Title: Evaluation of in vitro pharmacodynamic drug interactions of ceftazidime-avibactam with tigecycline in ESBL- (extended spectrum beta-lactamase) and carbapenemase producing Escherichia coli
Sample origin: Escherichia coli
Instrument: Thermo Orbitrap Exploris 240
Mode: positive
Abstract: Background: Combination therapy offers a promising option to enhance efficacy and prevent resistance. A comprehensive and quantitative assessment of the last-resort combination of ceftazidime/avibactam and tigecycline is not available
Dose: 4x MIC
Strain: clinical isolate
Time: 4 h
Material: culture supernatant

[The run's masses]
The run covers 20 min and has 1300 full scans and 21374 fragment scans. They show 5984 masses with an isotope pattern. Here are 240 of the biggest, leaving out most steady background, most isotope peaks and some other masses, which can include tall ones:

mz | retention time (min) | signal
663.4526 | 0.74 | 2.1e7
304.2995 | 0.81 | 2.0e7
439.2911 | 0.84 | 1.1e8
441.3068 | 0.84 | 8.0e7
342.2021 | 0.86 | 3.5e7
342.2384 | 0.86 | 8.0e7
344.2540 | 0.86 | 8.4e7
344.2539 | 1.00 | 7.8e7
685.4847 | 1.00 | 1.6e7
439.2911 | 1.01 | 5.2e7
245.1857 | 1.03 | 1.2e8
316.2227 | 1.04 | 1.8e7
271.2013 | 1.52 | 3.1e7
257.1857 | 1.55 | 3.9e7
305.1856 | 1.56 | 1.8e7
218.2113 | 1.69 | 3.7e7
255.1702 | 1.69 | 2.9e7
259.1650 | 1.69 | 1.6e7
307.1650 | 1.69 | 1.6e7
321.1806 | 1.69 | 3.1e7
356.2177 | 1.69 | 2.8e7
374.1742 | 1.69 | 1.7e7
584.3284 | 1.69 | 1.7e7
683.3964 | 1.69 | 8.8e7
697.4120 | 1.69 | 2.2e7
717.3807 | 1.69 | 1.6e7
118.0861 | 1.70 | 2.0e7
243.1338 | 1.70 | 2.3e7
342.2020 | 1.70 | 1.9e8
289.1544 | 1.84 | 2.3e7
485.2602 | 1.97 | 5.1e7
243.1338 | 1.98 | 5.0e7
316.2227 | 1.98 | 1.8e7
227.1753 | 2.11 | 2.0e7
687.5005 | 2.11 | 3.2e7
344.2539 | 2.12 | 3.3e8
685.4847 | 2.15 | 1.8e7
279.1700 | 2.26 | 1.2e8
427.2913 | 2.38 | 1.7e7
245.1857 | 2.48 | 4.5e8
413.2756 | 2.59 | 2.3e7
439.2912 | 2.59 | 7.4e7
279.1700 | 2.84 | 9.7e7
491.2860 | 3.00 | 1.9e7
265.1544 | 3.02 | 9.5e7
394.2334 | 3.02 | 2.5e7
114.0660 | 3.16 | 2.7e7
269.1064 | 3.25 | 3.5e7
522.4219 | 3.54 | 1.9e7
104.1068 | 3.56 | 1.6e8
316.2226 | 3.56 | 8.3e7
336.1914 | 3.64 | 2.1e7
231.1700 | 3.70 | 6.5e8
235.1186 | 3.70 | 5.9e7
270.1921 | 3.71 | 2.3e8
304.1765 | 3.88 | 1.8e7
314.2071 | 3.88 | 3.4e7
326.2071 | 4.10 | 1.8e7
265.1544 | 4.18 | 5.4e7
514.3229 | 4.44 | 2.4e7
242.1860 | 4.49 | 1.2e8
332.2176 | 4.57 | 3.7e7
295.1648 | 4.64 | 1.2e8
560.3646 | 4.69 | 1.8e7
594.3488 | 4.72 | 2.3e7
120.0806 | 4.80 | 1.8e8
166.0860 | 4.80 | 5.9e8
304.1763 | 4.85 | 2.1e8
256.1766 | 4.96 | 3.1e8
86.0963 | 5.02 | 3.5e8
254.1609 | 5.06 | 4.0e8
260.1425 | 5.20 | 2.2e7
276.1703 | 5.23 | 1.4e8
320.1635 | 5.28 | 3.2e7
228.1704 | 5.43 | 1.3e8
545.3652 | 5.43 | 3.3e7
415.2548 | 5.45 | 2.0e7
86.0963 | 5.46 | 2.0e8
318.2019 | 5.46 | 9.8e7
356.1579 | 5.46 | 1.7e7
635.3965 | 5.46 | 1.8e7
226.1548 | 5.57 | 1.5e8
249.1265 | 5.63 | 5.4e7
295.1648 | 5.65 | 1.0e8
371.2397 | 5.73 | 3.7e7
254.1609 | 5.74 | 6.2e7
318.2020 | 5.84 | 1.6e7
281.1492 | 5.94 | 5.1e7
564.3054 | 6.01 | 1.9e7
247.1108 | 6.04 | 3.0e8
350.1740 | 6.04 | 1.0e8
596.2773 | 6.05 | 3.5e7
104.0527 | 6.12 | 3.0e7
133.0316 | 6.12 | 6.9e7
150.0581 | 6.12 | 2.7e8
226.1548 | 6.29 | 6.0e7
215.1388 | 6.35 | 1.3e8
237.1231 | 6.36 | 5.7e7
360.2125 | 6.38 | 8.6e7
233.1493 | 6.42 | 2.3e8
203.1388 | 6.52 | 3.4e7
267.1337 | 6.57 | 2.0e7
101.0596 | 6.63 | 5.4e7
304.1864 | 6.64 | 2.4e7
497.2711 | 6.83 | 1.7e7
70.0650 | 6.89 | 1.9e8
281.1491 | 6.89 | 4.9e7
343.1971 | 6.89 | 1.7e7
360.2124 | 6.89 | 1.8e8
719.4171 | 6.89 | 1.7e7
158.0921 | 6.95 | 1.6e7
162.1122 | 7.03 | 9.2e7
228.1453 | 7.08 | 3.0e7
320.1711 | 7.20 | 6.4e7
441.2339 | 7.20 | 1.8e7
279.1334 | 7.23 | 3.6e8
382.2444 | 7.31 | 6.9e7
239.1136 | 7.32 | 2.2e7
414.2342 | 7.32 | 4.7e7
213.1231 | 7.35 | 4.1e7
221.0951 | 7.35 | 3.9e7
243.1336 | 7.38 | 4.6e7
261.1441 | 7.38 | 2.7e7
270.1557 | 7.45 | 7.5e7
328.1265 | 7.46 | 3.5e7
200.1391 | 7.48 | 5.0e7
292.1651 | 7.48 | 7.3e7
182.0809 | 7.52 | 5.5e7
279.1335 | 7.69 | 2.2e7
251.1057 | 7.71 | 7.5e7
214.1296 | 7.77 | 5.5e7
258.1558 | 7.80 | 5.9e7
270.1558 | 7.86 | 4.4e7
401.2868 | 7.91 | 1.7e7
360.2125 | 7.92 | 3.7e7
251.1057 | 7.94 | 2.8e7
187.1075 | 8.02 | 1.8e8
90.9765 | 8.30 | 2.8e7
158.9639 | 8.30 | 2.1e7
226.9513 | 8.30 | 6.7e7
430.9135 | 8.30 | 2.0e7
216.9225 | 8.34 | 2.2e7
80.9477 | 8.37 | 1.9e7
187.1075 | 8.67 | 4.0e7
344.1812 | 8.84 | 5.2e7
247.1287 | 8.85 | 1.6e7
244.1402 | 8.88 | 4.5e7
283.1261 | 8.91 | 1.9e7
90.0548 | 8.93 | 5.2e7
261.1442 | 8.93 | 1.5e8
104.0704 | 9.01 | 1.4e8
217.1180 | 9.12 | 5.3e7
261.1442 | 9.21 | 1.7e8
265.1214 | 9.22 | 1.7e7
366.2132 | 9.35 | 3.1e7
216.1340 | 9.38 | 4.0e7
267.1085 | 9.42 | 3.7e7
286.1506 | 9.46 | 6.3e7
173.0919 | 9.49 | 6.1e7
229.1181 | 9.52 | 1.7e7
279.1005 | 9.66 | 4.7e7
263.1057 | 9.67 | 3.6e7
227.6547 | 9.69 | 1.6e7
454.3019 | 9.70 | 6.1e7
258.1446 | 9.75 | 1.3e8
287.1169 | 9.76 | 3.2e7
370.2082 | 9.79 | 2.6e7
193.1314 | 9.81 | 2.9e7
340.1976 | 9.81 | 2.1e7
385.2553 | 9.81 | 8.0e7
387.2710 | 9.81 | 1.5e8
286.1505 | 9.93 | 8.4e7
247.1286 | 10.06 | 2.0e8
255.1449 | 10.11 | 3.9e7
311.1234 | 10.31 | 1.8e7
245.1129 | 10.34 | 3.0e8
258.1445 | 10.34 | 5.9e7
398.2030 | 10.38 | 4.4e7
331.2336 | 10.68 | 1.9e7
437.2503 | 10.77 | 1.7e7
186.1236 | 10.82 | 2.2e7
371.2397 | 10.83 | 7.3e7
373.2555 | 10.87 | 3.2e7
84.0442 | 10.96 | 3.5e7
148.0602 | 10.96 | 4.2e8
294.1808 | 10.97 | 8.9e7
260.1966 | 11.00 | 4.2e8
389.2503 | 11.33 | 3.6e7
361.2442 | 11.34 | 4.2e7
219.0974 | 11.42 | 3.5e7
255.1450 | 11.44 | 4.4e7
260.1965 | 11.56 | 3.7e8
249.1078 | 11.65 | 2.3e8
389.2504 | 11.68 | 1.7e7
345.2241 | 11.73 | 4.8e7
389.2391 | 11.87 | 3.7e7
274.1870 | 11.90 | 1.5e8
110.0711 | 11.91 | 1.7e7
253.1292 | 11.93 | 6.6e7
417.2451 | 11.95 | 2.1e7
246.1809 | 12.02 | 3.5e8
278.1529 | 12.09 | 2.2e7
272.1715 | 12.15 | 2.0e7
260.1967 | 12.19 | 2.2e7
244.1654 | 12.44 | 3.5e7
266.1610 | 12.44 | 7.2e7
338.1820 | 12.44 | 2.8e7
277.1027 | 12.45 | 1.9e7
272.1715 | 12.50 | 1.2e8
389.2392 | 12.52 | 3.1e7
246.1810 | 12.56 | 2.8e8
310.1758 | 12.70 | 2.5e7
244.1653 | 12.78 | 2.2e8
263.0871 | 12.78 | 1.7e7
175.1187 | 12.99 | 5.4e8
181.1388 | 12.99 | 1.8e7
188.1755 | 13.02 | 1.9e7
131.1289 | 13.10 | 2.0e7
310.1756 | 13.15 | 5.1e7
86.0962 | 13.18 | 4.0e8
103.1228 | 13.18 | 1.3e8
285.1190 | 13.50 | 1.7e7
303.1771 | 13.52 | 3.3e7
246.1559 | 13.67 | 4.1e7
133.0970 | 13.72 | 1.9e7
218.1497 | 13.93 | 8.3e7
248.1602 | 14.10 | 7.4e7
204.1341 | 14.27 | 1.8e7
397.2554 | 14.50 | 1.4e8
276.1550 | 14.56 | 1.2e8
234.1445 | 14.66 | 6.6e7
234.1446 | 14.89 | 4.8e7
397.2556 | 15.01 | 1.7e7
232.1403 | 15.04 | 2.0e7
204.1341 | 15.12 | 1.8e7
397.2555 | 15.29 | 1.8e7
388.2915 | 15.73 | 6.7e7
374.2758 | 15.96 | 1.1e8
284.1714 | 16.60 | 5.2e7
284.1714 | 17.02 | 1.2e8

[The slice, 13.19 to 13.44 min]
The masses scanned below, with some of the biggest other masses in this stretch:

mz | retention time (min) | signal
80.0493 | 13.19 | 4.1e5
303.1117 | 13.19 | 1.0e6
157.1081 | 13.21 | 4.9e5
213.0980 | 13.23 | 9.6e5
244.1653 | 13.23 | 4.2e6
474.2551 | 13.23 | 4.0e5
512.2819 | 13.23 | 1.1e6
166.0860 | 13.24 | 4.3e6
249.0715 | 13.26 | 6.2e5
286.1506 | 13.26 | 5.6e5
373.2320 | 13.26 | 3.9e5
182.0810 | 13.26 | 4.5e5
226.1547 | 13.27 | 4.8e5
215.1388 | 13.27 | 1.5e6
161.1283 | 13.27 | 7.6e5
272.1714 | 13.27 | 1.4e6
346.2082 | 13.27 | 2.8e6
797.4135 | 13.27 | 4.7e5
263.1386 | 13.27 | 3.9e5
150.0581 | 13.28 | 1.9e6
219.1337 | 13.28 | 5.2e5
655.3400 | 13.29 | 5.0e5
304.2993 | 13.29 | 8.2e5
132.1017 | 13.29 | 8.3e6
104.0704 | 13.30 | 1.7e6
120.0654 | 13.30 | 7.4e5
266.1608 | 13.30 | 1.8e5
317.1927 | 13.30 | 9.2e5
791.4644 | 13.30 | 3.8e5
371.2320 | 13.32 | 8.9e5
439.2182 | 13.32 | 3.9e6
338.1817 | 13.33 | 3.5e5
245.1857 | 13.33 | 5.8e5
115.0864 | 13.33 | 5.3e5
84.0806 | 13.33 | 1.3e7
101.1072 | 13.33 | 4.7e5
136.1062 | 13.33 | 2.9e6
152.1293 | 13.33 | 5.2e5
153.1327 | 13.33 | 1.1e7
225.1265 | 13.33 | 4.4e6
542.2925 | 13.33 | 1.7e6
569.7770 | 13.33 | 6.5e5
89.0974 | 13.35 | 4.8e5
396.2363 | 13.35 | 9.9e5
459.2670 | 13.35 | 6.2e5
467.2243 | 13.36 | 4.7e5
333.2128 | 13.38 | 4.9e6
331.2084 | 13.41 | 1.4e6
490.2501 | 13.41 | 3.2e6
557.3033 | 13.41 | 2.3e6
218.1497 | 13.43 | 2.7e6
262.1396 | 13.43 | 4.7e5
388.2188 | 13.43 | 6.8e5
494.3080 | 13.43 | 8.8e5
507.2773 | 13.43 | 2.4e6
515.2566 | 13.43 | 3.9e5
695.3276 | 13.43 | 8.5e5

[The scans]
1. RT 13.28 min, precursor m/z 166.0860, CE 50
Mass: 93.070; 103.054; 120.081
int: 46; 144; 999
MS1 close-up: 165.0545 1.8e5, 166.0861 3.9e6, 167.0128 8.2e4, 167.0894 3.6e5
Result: Level 2: Phenylalanine | C9H11NO2 | [M+H]+ | NC(Cc1ccccc1)C(=O)O. (Carboxylic acids and derivatives).
Peak formulas, by exact mass:
- 93.070 C7H9+
- 103.054 C8H7+
- 120.081 C8H10N+

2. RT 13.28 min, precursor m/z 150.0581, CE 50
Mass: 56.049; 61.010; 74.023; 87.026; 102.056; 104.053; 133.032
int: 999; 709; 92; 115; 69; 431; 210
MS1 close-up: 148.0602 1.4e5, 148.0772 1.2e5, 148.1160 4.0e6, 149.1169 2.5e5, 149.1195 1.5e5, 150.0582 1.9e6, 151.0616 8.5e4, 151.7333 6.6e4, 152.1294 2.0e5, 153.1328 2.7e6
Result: Neutral formula C5H11NO2S ([M+H]+); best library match Methionine, SMILES CSCCC(N)C(=O)O. Belongs to Carboxylic acids and derivatives.
Peak formulas, by exact mass:
- 56.049 C3H6N+
- 61.010 C2H5S+
- 74.023 C2H4NO2+
- 87.026 C4H7S+
- 102.056 C4H8NO2+
- 104.053 C4H10NS+
- 133.032 C5H9O2S+

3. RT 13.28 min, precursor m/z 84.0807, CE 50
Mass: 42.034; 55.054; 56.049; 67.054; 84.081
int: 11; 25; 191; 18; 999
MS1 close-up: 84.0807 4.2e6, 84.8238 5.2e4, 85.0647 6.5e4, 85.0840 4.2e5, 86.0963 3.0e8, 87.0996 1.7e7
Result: Composition C5H10N+; not identified further.
Structure candidates, most likely first:
- Prolinol, OCC1CCCN1 as [M+H-H2O]+ (0.14)
- piperidin-3-ol, OC1CCCNC1 as [M+H-H2O]+ (0.10)
- Tetrahydropyridine, C1=CNCCC1 as [M+H]+ (0.05)
- other (0.71)
Peak formulas, by exact mass:
- 42.034 C2H4N+
- 55.054 C4H7+
- 56.049 C3H6N+
- 67.054 C5H7+
- 84.081 C5H10N+ (precursor)

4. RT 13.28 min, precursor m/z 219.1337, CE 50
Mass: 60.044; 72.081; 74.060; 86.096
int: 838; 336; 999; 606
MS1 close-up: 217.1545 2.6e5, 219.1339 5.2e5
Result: Ion C9H19N2O4+, likely [M+H]+ of C9H18N2O4; structure open. Likely class: Carboxylic acids and derivatives.
Peak formulas, by exact mass:
- 60.044 C2H6NO+
- 72.081 C4H10N+
- 74.060 C3H8NO+
- 86.096 C5H12N+

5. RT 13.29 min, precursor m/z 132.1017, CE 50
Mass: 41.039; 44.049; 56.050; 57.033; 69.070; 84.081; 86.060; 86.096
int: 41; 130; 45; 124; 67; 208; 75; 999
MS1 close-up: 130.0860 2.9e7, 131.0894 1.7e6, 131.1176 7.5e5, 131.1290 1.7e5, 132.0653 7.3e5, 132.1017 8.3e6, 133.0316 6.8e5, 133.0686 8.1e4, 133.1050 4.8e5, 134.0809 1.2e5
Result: [M+H]+ of C6H13NO2. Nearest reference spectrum Leucine, CC(C)CC(N)C(=O)O; the fit is partial, so an isomer is as likely. Alternative with the same formula: Norleucine (CCCCC(N)C(=O)O). Class: Organic acids and derivatives / Carboxylic acids and derivatives.
Peak formulas, by exact mass:
- 41.039 C3H5+
- 44.049 C2H6N+
- 69.070 C5H9+
- 86.096 C5H12N+

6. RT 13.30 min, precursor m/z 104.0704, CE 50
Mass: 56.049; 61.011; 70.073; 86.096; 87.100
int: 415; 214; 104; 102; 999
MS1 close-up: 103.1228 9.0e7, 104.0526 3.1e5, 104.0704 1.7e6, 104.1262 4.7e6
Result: Ion C4H10NO2+, likely [M+H]+ of C4H9NO2; structure open. Much of the strong signal is not assigned to this ion. The spectrum may be mixed.

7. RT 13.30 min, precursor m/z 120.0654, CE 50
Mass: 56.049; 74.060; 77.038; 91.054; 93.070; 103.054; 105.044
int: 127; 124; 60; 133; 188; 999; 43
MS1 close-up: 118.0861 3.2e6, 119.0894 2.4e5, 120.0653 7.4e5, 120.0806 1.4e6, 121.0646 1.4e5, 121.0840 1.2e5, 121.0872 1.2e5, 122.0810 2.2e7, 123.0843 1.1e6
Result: Composition C4H10NO3+; not identified further. The spectrum may be mixed.

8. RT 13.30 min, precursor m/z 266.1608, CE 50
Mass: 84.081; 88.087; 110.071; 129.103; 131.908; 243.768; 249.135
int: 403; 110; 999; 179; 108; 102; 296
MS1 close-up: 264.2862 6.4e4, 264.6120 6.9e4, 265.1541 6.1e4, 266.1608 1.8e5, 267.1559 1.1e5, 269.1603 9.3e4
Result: Composition C12H20N5O2+; not identified further. Likely class: Carboxylic acids and derivatives.
Peak formulas, by exact mass:
- 84.081 C5H10N+
- 88.087 C3H10N3+
- 110.071 C5H8N3+
- 129.103 C6H13N2O+
- 249.135 C12H17N4O2+

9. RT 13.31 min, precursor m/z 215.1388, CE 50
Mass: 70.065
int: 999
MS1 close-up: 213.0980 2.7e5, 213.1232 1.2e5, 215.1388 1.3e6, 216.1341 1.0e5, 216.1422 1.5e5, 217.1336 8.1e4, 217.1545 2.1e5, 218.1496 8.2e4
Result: Composition C10H19N2O3+; not identified further. Likely class: Carboxylic acids and derivatives. May be an in-source fragment.
Peak formulas, by exact mass:
- 70.065 C4H8N+

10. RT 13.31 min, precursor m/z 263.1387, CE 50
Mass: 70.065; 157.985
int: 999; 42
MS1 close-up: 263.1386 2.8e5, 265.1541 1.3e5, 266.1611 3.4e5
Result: Ion C14H19N2O3+, likely [M+H]+ of C14H18N2O3; structure open.
Structure candidates for C14H18N2O3 [M+H]+, most likely first:
- Prolylyphenylalanine, O=C(O)C(Cc1ccccc1)NC(=O)C1CCCN1 (0.29)
- other (0.71)
Peak formulas, by exact mass:
- 70.065 C4H8N+

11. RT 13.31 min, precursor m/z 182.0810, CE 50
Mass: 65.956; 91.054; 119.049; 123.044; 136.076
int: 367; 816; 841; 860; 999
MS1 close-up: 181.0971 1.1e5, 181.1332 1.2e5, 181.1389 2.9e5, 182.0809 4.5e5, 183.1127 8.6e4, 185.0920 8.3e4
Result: [M+H]+ of C9H11NO3; a weak lead is Tyrosine, NC(Cc1ccc(O)cc1)C(=O)O or something close to it.
Structure candidates for C9H11NO3 [M+H]+, most likely first:
- Tyrosine, NC(Cc1ccc(O)cc1)C(=O)O (0.42)
- 3-Hydroxyphenylalanine, NC(Cc1cccc(O)c1)C(=O)O (0.08)
- o-Tyrosine, NC(Cc1ccccc1O)C(=O)O (0.04)
- other (0.46)
Peak formulas, by exact mass:
- 91.054 C7H7+
- 119.049 C8H7O+
- 123.044 C7H7O2+
- 136.076 C8H10NO+

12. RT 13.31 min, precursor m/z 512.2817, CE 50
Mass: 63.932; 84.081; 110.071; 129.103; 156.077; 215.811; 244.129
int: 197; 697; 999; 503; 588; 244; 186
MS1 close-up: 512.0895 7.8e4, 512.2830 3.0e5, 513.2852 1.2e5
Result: Composition C22H38N7O7+; not identified further. Likely class: Polypeptides.
Peak formulas, by exact mass:
- 84.081 C5H10N+
- 110.071 C5H8N3+
- 129.103 C6H13N2O+
- 156.077 C6H10N3O2+
- 244.129 C10H18N3O4+

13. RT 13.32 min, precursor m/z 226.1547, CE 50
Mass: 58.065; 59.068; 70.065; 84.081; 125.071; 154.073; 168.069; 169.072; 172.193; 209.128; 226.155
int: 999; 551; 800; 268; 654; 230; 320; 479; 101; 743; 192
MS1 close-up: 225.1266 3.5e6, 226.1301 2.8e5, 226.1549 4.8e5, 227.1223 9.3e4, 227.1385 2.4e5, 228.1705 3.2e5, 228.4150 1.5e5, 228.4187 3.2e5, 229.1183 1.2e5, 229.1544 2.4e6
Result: Ion C11H20N3O2+, likely [M+H]+ of C11H19N3O2; structure open.
Structure candidates for C11H19N3O2 [M+H]+, most likely first:
- NCCCCC1NC(=O)C2CCCN2C1=O (0.45)
- other (0.55)
Peak formulas, by exact mass:
- 58.065 C3H8N+
- 70.065 C4H8N+
- 84.081 C5H10N+
- 125.071 C6H9N2O+
- 154.073 C7H10N2O2+•
- 209.128 C11H17N2O2+
- 226.155 C11H20N3O2+ (precursor)

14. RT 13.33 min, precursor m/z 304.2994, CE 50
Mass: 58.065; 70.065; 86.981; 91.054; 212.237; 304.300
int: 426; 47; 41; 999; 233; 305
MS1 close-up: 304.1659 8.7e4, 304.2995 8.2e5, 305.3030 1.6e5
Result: [M]+ of C21H38N: Benzododecinium, CCCCCCCCCCCC[N+](C)(C)Cc1ccccc1, or an isomer much like it. Likely class: Benzene and substituted derivatives.
Peak formulas, by exact mass:
- 58.065 C3H8N+
- 70.065 C4H8N+
- 91.054 C7H7+
- 212.237 C14H30N+
- 304.300 C21H38N+ (precursor)

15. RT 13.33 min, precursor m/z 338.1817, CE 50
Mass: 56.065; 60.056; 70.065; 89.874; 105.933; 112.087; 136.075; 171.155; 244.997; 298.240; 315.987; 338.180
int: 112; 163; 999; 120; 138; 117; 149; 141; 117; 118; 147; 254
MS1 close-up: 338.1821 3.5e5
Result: Best ion formula, uncertain: C15H24N5O4+.
Structure candidates for C15H23N5O4 [M+H]+, most likely first:
- Kyotorphin, N=C(N)NCCCC(NC(=O)C(N)Cc1ccc(O)cc1)C(=O)O (0.44)
- Arginyltyrosine, N=C(N)NCCCC(N)C(=O)NC(Cc1ccc(O)cc1)C(=O)O (0.05)
- other (0.51)
Peak formulas, by exact mass:
- 70.065 C4H8N+
- 112.087 C5H10N3+
- 136.075 C8H10NO+
- 338.180 C15H24N5O4+ (precursor)

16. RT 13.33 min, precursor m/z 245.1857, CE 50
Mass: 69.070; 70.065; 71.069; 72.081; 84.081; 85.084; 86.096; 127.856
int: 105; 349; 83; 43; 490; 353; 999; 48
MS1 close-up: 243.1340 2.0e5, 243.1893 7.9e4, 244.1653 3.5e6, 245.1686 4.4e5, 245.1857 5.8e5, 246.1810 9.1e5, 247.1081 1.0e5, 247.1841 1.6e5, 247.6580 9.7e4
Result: Ion C12H25N2O3+, likely [M+H]+ of C12H24N2O3; structure open. Likely class: Carboxylic acids and derivatives.
Peak formulas, by exact mass:
- 69.070 C5H9+
- 70.065 C4H8N+
- 72.081 C4H10N+
- 84.081 C5H10N+
- 86.096 C5H12N+

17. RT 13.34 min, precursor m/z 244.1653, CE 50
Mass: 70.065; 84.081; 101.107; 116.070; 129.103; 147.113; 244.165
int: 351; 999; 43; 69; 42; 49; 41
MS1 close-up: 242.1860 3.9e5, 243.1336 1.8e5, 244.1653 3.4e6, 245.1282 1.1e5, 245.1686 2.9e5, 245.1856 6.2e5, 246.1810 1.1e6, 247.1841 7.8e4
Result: Composition C11H22N3O3+; not identified further. Likely class: Carboxylic acids and derivatives.
Peak formulas, by exact mass:
- 70.065 C4H8N+
- 84.081 C5H10N+
- 101.107 C5H13N2+
- 116.070 C5H10NO2+
- 129.103 C6H13N2O+
- 147.113 C6H15N2O2+
- 244.165 C11H22N3O3+ (precursor)

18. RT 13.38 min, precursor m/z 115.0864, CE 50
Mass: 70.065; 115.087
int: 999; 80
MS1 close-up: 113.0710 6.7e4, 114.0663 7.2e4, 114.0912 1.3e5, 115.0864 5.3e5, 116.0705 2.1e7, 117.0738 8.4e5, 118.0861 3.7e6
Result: Ion C5H11N2O+, likely [M+H]+ of C5H10N2O; structure open. Likely class: Carboxylic acids and derivatives.
Peak formulas, by exact mass:
- 70.065 C4H8N+
- 115.087 C5H11N2O+ (precursor)

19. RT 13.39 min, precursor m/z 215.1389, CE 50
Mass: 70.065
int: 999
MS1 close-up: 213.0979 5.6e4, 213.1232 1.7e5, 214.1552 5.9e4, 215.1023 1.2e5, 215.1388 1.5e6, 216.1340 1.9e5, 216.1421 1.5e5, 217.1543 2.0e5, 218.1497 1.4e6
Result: Likely H-Pro-Val-OH, CC(C)C(NC(=O)C1CCCN1)C(=O)O or a close isomer (C10H18N2O3, [M+H]+). Likely class: Carboxylic acids and derivatives.
Peak formulas, by exact mass:
- 70.065 C4H8N+

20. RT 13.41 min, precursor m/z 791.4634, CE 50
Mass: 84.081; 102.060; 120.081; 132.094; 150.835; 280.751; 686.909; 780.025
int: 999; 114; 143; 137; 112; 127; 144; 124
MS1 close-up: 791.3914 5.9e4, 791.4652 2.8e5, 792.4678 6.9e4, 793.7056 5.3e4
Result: Fragments with one fitting formula: 120.081 C8H10N+, 84.081 C5H10N+. No formula scored well. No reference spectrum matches.

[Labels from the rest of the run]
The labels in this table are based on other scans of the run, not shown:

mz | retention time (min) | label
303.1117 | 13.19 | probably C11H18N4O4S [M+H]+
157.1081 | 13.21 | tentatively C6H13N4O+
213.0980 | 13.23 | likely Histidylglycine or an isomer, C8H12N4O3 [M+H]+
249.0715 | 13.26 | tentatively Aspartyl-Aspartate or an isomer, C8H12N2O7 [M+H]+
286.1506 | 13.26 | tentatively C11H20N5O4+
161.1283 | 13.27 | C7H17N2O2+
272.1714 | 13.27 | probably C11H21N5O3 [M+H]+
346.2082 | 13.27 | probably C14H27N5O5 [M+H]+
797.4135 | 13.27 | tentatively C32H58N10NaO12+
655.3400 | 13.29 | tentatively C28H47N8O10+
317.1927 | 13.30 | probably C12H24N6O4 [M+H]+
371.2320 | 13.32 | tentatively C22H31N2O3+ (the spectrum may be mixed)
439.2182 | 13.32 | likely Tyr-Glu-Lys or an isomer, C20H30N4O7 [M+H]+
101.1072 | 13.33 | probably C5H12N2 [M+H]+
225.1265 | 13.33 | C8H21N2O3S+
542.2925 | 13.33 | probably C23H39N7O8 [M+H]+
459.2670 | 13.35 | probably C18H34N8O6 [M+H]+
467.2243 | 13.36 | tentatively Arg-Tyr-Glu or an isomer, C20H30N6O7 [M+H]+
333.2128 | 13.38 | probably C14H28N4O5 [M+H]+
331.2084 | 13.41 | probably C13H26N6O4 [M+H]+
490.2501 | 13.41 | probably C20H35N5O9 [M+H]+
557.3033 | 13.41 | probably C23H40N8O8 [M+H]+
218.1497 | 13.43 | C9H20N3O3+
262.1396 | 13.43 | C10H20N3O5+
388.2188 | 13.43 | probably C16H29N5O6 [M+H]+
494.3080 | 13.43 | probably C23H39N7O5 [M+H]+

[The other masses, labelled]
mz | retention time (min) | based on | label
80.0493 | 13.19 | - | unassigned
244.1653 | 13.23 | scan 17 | C11H22N3O3+
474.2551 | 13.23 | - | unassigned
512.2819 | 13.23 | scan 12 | C22H38N7O7+
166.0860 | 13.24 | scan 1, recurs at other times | putatively Phenylalanine, C9H11NO2 [M+H]+ (perhaps background, or a peak's tail)
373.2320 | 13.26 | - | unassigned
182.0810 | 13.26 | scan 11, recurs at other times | tentatively Tyrosine or an isomer, C9H11NO3 [M+H]+ (perhaps background, or a peak's tail)
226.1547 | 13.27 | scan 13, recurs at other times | probably C11H19N3O2 [M+H]+ (perhaps background, or a peak's tail)
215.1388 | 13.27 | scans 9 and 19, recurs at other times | likely H-Pro-Val-OH or an isomer, C10H18N2O3 [M+H]+ (perhaps background, or a peak's tail)
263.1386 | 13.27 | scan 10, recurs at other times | probably C14H18N2O3 [M+H]+ (perhaps background, or a peak's tail)
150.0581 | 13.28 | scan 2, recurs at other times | putatively Methionine, C5H11NO2S [M+H]+ (perhaps background, or a peak's tail)
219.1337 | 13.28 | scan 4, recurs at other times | probably C9H18N2O4 [M+H]+ (perhaps background, or a peak's tail)
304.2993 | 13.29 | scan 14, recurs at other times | Benzododecinium or an isomer, C21H38N [M]+, usually a lab contaminant (perhaps background, or a peak's tail)
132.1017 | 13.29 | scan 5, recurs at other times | tentatively Leucine or an isomer, C6H13NO2 [M+H]+ (perhaps background, or a peak's tail)
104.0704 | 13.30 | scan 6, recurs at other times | probably C4H9NO2 [M+H]+ (the spectrum may be mixed) (perhaps background, or a peak's tail)
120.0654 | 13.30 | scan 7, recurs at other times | probably C4H10NO3+ (the spectrum may be mixed) (perhaps background, or a peak's tail)
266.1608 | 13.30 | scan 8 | C12H20N5O2+
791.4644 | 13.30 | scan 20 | unassigned
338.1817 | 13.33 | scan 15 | tentatively C15H24N5O4+
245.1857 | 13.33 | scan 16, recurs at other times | probably C12H24N2O3 [M+H]+ (perhaps background, or a peak's tail)
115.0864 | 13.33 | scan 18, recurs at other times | probably C5H10N2O [M+H]+ (perhaps background, or a peak's tail)
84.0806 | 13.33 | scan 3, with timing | probably [M+H-NH3]+ of the molecule that gives 101.1072 (C5H12N2)
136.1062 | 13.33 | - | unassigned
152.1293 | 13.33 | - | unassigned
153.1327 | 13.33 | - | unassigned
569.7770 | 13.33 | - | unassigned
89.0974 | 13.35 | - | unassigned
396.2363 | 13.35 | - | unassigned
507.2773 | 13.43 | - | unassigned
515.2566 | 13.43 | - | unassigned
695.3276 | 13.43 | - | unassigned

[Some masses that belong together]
- At 13.33 min, 2 masses probably come from one molecule, C5H12N2: 101.1072 [M+H]+ and 84.0806 [M+H-NH3]+.